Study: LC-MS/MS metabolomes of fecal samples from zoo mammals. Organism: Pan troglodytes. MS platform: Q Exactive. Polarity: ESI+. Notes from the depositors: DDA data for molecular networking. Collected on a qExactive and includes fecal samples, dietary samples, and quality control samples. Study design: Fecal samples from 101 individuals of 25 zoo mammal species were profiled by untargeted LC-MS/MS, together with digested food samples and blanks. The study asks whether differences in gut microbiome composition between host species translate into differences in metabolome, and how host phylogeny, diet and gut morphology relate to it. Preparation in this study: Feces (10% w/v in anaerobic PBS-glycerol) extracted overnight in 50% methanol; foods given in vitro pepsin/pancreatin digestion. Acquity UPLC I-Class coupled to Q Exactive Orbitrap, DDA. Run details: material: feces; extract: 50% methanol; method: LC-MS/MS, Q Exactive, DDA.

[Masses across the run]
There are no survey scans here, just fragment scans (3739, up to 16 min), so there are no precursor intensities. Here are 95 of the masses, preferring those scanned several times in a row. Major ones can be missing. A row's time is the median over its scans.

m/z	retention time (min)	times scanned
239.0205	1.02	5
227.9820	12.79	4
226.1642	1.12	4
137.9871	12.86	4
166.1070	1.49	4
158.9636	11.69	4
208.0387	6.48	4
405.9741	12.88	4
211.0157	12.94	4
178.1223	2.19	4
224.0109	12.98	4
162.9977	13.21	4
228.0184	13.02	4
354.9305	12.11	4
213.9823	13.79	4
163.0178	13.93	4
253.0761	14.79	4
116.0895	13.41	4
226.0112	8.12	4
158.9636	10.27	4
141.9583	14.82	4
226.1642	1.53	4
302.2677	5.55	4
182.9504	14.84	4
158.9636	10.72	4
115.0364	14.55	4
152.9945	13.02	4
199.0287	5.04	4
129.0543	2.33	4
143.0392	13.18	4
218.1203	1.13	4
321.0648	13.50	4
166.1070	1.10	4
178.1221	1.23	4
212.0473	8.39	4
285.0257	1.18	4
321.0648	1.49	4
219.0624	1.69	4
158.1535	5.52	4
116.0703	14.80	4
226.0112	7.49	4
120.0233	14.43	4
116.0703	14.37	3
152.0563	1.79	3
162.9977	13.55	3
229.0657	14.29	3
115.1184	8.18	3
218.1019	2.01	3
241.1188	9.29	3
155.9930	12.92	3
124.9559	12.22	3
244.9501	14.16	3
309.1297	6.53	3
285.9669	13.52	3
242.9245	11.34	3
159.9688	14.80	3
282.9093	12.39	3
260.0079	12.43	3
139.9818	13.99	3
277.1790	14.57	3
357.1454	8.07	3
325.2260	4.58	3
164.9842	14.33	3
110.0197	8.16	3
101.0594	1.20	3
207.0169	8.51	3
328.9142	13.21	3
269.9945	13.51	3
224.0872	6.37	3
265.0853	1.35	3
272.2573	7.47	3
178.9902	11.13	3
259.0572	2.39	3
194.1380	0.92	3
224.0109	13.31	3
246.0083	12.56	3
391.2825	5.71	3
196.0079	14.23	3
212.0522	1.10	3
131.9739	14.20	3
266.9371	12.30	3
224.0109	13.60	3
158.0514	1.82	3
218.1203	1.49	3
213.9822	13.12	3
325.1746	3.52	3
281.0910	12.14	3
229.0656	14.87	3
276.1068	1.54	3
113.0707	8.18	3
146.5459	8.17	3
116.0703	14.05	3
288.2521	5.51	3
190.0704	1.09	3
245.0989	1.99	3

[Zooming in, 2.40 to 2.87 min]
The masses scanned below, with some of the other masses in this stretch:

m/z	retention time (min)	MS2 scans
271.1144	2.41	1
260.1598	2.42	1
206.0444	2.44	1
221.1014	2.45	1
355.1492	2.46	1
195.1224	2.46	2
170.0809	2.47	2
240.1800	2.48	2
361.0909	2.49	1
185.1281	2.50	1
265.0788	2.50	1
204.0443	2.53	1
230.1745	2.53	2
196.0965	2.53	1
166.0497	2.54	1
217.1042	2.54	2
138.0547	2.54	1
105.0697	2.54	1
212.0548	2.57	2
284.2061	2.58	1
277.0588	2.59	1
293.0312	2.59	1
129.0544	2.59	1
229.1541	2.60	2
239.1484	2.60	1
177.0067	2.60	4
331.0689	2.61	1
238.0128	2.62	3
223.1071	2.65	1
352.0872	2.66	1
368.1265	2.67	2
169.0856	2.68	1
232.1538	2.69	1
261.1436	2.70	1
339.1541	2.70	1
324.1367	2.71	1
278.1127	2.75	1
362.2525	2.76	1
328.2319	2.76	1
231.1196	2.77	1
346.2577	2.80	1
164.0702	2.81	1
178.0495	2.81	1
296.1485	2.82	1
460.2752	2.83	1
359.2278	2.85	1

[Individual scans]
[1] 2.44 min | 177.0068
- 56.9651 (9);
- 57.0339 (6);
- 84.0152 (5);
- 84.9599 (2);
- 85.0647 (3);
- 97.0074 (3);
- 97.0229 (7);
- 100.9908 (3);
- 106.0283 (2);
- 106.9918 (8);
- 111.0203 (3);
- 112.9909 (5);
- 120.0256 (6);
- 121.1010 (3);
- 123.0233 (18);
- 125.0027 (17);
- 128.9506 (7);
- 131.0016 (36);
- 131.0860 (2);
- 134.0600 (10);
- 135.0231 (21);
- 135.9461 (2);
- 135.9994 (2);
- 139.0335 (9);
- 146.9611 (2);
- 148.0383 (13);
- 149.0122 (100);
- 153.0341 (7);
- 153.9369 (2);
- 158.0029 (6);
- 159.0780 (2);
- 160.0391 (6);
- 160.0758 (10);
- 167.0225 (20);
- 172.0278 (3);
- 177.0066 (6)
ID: Likely calcium adduct ion: CaC5H8NO2Na+. Confidence 0.93.

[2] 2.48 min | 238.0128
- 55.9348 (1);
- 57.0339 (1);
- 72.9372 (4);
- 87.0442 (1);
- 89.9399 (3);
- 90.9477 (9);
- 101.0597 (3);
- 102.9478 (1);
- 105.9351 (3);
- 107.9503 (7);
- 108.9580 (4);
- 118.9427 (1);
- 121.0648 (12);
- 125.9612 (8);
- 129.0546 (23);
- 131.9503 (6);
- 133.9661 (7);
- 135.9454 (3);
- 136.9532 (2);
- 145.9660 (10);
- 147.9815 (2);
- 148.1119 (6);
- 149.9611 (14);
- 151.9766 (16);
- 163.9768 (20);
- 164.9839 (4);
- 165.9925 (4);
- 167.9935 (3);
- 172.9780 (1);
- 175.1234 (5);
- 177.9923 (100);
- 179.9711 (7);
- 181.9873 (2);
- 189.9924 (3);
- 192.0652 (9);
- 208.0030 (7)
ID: Reads as inorganic or metal-containing ion. Confidence 0.80.

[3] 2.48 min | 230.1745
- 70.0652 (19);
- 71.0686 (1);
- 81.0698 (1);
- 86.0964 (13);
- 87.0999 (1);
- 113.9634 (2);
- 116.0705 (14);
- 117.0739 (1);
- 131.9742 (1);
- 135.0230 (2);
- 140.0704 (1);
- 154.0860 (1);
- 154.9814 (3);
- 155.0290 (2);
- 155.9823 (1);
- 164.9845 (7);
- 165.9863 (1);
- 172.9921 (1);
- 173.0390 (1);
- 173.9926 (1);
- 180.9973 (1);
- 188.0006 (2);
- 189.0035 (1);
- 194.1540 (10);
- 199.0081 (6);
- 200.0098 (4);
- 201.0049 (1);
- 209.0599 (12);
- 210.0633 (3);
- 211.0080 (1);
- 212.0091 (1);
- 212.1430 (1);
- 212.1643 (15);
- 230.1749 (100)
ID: Ion formula probably C12H24NO3+. Confidence 0.69.
Annotated peaks:
  70.0652 C4H8N+
  86.0964 C5H12N+
  116.0705 C5H10NO2+
  194.1540 C12H20NO+
  212.1643 C12H22NO2+
  230.1749 C12H24NO3+ (precursor)
Possible structures for C12H23NO3 [M+H]+ (probability):
  CC1NC(CCCCCC(=O)O)CCC1O, p=0.11
  something else, p=0.89

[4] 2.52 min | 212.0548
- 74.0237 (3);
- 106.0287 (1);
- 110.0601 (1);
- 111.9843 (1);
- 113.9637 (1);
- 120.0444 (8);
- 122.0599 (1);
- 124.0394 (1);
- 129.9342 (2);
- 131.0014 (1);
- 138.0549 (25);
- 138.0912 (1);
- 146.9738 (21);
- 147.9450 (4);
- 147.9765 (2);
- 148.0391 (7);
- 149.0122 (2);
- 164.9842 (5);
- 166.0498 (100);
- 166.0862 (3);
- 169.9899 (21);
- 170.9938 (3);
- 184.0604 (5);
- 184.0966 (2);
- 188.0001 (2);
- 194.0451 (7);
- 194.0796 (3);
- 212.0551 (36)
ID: Ion formula probably C9H10NO5+. Confidence 0.80.
Annotated peaks:
  120.0444 C7H6NO+
  138.0549 C7H8NO2+
  148.0391 C8H6NO2+
  166.0498 C8H8NO3+
  184.0604 C8H10NO4+
  194.0451 C9H8NO4+
  212.0551 C9H10NO5+ (precursor)
Possible structures for C9H9NO5 [M+H]+ (probability):
  Betalamic acid, O=CC=C1C=C(C(=O)O)NC(C(=O)O)C1, p=0.16
  O=CC(C(=O)O)=C1C=CNC(C(=O)O)C1, p=0.12
  O=C(O)C(=O)C=CC1=CNC(C(=O)O)C1, p=0.12
  something else, p=0.60

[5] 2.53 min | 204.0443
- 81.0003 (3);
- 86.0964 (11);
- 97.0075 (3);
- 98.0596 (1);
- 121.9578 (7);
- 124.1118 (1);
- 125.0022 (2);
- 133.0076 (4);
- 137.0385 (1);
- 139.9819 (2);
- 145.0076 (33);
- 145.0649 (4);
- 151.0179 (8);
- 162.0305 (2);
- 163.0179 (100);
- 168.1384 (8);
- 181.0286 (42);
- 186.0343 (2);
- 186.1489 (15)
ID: No annotation.

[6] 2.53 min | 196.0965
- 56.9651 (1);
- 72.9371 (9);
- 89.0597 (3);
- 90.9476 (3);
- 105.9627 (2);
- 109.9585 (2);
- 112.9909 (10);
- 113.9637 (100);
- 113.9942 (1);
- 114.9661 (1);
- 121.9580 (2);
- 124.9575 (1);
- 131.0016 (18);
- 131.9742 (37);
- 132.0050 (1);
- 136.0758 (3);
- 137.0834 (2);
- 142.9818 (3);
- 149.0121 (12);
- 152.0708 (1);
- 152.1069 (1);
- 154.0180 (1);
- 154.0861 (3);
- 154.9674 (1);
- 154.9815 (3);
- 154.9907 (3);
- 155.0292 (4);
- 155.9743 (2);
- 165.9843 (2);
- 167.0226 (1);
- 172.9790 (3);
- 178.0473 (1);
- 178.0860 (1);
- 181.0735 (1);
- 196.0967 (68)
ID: Ion formula probably C10H14NO3+. This scan alone may not settle the call. Much of the strong signal is not assigned to this ion.

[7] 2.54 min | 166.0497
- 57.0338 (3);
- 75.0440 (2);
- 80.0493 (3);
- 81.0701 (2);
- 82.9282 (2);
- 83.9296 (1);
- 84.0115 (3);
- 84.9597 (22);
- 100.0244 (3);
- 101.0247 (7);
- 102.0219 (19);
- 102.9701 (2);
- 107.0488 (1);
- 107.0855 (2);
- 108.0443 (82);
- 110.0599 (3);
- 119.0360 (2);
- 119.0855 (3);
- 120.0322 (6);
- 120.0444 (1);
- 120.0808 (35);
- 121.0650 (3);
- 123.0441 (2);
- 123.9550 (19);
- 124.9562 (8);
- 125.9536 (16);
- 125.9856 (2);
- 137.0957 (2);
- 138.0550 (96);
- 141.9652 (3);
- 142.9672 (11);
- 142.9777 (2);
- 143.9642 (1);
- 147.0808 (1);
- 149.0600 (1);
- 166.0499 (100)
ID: Composition C8H8NO3+; not identified further. Possibly formed in the source. Confidence 0.93.
Annotated peaks:
  108.0443 C6H6NO+
  138.0550 C7H8NO2+
  166.0499 C8H8NO3+ (precursor)

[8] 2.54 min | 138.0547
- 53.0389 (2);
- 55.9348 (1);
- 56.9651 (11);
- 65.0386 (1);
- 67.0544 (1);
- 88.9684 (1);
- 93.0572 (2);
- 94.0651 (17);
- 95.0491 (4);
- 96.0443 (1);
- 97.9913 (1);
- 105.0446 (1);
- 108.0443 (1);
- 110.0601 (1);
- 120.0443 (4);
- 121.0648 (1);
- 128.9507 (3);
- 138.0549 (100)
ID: Composition C7H8NO2+; not identified further. Confidence 1.00.
Annotated peaks:
  53.0389 C4H5+
  65.0386 C5H5+
  94.0651 C6H8N+
  95.0491 C6H7O+
  108.0443 C6H6NO+
  110.0601 C6H8NO+
  120.0443 C7H6NO+
  138.0549 C7H8NO2+ (precursor)

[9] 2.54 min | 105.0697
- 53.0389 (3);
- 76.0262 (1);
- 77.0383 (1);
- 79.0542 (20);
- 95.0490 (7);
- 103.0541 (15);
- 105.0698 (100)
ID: Composition C8H9+; not identified further. Confidence 1.00.
Annotated peaks:
  53.0389 C4H5+
  79.0542 C6H7+
  105.0698 C8H9+ (precursor)

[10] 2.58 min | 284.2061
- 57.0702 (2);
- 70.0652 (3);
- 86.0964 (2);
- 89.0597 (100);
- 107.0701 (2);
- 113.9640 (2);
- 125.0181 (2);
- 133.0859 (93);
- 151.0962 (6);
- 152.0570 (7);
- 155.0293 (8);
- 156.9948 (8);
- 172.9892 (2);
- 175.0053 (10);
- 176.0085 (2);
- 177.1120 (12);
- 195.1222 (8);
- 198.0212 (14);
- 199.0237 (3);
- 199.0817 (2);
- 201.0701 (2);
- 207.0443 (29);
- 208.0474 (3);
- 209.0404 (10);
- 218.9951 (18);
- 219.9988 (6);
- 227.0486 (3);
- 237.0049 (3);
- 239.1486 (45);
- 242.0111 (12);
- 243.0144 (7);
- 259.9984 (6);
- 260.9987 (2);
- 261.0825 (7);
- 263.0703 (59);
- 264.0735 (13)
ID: Ion C12H30NO6+, likely [M+NH4]+ of C12H26O6; structure open. This scan alone may not settle the call. Confidence 0.86.
Annotated peaks:
  89.0597 C4H9O2+
  133.0859 C6H13O3+
  151.0962 C6H15O4+
  195.1222 C8H19O5+
  239.1486 C10H23O6+
Possible structures for C12H26O6 [M+NH4]+ (probability):
  3,6,9,12,15-Pentaoxaheptadecan-1-ol, CCOCCOCCOCCOCCOCCO, p=0.49
  something else, p=0.51

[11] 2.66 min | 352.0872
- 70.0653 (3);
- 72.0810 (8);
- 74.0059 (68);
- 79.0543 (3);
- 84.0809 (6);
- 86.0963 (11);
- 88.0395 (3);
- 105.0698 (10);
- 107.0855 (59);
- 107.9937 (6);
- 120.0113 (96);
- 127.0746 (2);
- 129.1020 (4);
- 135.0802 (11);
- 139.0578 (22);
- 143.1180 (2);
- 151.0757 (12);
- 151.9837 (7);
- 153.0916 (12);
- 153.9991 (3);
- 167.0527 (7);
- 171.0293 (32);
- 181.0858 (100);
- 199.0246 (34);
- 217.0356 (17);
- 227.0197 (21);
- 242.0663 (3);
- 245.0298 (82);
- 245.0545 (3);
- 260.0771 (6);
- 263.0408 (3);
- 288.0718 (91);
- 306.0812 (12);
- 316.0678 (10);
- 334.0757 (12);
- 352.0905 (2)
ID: Precursor loses CH2O2 + H2O to 288.0718. Tentative formulas, best first: C13H22NO6S2+ 0.84. The first would be C13H21NO6S2 as [M+H]+. Under C13H22NO6S2+: assigned product ions: 316.0678 C13H18NO4S2+, 288.0718 C12H18NO3S2+, 260.0771 C11H18NO2S2+, 245.0298 C10H13O3S2+, 227.0197 C10H11O2S2+, 217.0356 C9H13O2S2+, 181.0858 C10H13O3+, 167.0527 C9H11OS+, 153.0916 C9H13O2+, 151.9837 C3H6NO2S2+, 151.0757 C9H11O2+, 139.0578 C8H11S+, 135.0802 C9H11O+, 120.0113 C3H6NO2S+, 107.0855 C8H11+, 105.0698 C8H9+, 86.0963 C5H12N+, 84.0809 C5H10N+, 74.0059 C2H4NS+, 72.0810 C4H10N+.

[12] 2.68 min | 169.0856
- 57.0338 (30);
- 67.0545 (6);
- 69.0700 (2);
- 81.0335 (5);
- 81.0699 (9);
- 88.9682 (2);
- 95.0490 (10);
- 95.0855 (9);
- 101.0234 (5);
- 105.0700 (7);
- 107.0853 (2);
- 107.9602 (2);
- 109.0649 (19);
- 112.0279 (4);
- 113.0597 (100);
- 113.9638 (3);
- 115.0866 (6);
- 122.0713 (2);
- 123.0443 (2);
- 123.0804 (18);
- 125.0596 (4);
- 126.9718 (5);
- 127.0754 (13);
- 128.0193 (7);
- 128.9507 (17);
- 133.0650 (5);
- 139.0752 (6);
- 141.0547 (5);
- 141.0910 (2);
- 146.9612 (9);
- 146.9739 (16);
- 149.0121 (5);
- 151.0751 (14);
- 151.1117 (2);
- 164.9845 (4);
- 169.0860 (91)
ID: Composition C9H13O3+; not identified further. Confidence 1.00.
Annotated peaks:
  57.0338 C3H5O+
  67.0545 C5H7+
  81.0335 C5H5O+
  81.0699 C6H9+
  95.0490 C6H7O+
  95.0855 C7H11+
  101.0234 C4H5O3+
  105.0700 C8H9+
  109.0649 C7H9O+
  113.0597 C6H9O2+
  123.0804 C8H11O+
  125.0596 C7H9O2+
  127.0754 C7H11O2+
  133.0650 C9H9O+
  139.0752 C8H11O2+
  141.0547 C7H9O3+
  151.0751 C9H11O2+
  169.0860 C9H13O3+ (precursor)

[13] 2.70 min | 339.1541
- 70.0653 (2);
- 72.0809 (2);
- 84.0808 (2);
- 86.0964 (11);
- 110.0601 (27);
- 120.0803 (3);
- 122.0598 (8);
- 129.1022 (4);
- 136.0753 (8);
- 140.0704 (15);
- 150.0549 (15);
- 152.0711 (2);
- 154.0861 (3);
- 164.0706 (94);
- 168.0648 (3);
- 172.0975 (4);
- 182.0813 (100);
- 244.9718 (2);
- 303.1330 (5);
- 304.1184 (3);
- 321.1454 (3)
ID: Composition C16H23N2O6+; not identified further. Confidence 0.97.
Annotated peaks:
  86.0964 C5H12N+
  110.0601 C6H8NO+
  122.0598 C7H8NO+
  136.0753 C8H10NO+
  140.0704 C7H10NO2+
  150.0549 C8H8NO2+
  164.0706 C9H10NO2+
  182.0813 C9H12NO3+
  303.1330 C16H19N2O4+

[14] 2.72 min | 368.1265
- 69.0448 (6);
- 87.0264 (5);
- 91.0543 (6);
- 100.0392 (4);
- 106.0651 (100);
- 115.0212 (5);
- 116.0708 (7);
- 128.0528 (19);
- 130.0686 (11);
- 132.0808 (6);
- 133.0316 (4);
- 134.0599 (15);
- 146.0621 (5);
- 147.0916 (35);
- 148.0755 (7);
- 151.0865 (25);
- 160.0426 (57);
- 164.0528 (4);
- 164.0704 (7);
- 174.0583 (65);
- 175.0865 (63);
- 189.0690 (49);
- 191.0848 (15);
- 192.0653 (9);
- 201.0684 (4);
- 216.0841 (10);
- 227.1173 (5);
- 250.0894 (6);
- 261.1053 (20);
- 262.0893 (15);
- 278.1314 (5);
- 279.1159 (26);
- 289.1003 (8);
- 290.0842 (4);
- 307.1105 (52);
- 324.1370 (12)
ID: Ion C16H22N3O5S+, likely [M+H]+ of C16H21N3O5S; structure open. Confidence 0.93.
Annotated peaks:
  69.0448 C3H5N2+
  87.0264 C4H7S+
  91.0543 C7H7+
  106.0651 C7H8N+
  115.0212 C5H7OS+
  116.0708 C5H10NO2+
  128.0528 C6H10NS+
  130.0686 C6H12NS+
  132.0808 C9H10N+
  134.0599 C8H8NO+
  147.0916 C9H11N2+
  148.0755 C9H10NO+
  151.0865 C8H11N2O+
  160.0426 C6H10NO2S+
  164.0704 C9H10NO2+
  174.0583 C7H12NO2S+
  175.0865 C10H11N2O+
  192.0653 C10H10NO3+
  216.0841 C13H14NS+
  227.1173 C14H15N2O+
  250.0894 C13H16NO2S+
  261.1053 C14H17N2OS+
  262.0893 C14H16NO2S+
  278.1314 C14H20N3OS+
  279.1159 C14H19N2O2S+
  289.1003 C15H17N2O2S+
  307.1105 C15H19N2O3S+
  324.1370 C15H22N3O3S+
Possible structures for C16H21N3O5S [M+H]+ (probability):
  CC1(C)SC(C(NC(=O)C(N)c2ccccc2)C(=O)O)NC1C(=O)O, p=0.48
  something else, p=0.52

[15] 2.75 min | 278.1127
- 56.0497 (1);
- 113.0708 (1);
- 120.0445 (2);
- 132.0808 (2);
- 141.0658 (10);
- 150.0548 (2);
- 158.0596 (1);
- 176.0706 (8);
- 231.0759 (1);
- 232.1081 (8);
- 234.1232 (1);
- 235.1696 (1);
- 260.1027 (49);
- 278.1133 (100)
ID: Ion C13H16N3O4+, likely [M+H]+ of C13H15N3O4; structure open. Confidence 0.85.
Annotated peaks:
  120.0445 C7H6NO+
  132.0808 C9H10N+
  141.0658 C6H9N2O2+
  176.0706 C10H10NO2+
  232.1081 C12H14N3O2+
  260.1027 C13H14N3O3+
  278.1133 C13H16N3O4+ (precursor)

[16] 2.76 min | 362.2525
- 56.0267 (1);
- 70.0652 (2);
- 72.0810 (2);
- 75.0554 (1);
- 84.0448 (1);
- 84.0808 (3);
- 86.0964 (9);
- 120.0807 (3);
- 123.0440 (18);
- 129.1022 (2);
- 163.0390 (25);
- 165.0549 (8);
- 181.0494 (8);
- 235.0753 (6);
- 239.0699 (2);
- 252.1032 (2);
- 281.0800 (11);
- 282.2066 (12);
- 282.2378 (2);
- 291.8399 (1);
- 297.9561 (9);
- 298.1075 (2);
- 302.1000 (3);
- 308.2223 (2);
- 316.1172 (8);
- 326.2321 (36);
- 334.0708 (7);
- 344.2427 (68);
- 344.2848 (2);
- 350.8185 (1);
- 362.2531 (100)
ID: Ion C18H36NO6+, likely [M+H]+ of C18H35NO6; structure open. Confidence 0.74.
Annotated peaks:
  84.0808 C5H10N+
  86.0964 C5H12N+
  120.0807 C8H10N+
  123.0440 C7H7O2+
  163.0390 C9H7O3+
  165.0549 C9H9O3+
  181.0494 C9H9O4+
  282.2066 C16H28NO3+
  326.2321 C18H32NO4+
  344.2427 C18H34NO5+
  362.2531 C18H36NO6+ (precursor)
Possible structures for C18H35NO6 [M+H]+ (probability):
  Broussonetine F, O=C(CCCCO)CCCCCCCC(O)C1NC(CO)C(O)C1O, p=0.07
  Broussonetine E, O=C(CCCO)CCCCCCCCC(O)C1NC(CO)C(O)C1O, p=0.07
  something else, p=0.86

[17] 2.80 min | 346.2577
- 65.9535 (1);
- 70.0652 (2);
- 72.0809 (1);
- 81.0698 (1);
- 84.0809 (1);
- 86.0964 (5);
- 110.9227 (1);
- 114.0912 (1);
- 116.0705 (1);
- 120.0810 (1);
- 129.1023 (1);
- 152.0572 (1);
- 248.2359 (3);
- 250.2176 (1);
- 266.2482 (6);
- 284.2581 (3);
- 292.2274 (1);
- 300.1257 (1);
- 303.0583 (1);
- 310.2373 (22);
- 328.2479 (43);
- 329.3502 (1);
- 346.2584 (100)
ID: Ion C18H36NO5+, likely [M+H]+ of C18H35NO5; structure open. Confidence 0.93.
Annotated peaks:
  70.0652 C4H8N+
  86.0964 C5H12N+
  266.2482 C17H32NO+
  284.2581 C17H34NO2+
  310.2373 C18H32NO3+
  328.2479 C18H34NO4+
  346.2584 C18H36NO5+ (precursor)
Possible structures for C18H35NO5 [M+H]+ (probability):
  Broussonetine C, O=C(CCCO)CCCCCCCCCC1NC(CO)C(O)C1O, p=0.08
  CC1NC(CCC(O)CCCCCCC(O)CC(=O)O)CCC1O, p=0.04
  something else, p=0.88

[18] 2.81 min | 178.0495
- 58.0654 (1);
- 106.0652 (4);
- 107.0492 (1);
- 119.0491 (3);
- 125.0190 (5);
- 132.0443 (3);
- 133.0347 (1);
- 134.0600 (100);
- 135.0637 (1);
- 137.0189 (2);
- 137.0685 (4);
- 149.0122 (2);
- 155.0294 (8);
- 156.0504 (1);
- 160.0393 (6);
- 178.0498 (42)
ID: Ion C9H8NO3+, likely [M+H]+ of C9H7NO3; structure open. Confidence 0.93.
Annotated peaks:
  134.0600 C8H8NO+
  160.0393 C9H6NO2+
  178.0498 C9H8NO3+ (precursor)

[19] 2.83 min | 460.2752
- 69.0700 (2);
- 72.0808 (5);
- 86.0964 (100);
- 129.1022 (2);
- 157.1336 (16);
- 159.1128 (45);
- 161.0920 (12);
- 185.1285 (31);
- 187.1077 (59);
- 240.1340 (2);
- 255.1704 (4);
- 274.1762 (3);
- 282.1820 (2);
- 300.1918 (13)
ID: Ion C20H38N5O7+, likely [M+H]+ of C20H37N5O7; structure open. Confidence 0.96.
Annotated peaks:
  72.0808 C4H10N+
  86.0964 C5H12N+
  157.1336 C8H17N2O+
  159.1128 C7H15N2O2+
  161.0920 C6H13N2O3+
  185.1285 C9H17N2O2+
  187.1077 C8H15N2O3+
  255.1704 C13H23N2O3+
  300.1918 C14H26N3O4+
Possible structures for C20H37N5O7 [M+H]+ (probability):
  CCC(C)C(NC(=O)C(NC(=O)C(N)CO)C(C)C)C(=O)NC(C)C(=O)NC(C)C(=O)O (in silico), p=0.11
  something else, p=0.89

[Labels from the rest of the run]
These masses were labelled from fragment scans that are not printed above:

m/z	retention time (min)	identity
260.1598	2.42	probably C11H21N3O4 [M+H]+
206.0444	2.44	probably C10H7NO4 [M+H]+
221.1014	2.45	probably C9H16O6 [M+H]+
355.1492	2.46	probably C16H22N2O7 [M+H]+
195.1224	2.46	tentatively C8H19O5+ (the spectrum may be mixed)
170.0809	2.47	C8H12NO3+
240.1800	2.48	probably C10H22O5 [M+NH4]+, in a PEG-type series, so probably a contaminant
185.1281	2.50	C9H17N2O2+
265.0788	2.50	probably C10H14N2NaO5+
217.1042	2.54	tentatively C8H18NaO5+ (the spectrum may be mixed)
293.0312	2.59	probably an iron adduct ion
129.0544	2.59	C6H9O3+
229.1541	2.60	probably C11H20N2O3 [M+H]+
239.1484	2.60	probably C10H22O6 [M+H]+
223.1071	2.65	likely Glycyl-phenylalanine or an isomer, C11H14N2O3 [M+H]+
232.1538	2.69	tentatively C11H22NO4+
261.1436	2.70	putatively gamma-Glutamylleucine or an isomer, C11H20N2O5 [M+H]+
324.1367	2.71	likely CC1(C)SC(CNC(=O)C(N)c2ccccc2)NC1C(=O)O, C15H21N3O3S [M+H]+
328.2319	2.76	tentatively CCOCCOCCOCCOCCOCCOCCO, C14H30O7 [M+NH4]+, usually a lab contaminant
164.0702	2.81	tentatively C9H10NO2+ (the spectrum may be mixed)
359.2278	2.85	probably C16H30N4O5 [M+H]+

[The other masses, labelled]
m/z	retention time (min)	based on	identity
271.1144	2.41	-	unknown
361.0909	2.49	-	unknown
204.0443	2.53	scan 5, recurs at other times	unknown (perhaps background, or a peak's tail)
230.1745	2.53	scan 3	tentatively C12H24NO3+
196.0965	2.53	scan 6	tentatively C10H14NO3+ (the spectrum may be mixed)
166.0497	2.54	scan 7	probably C8H8NO3+
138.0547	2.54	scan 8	C7H8NO2+
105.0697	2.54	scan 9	C8H9+
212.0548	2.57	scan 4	tentatively C9H10NO5+
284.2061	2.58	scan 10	probably C12H26O6 [M+NH4]+, in a PEG-type series, so probably a contaminant
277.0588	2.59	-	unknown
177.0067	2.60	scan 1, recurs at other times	probably a calcium adduct ion (perhaps background, or a peak's tail)
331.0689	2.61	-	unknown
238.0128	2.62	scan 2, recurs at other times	probably an inorganic or metal-containing ion (perhaps background, or a peak's tail)
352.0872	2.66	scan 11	unknown
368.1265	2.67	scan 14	probably C16H21N3O5S [M+H]+
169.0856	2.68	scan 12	C9H13O3+
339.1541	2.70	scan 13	C16H23N2O6+
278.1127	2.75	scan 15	probably C13H15N3O4 [M+H]+
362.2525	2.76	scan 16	probably C18H35NO6 [M+H]+
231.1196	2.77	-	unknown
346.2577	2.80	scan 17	probably C18H35NO5 [M+H]+
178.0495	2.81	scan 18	probably C9H7NO3 [M+H]+
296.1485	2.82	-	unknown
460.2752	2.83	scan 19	probably C20H37N5O7 [M+H]+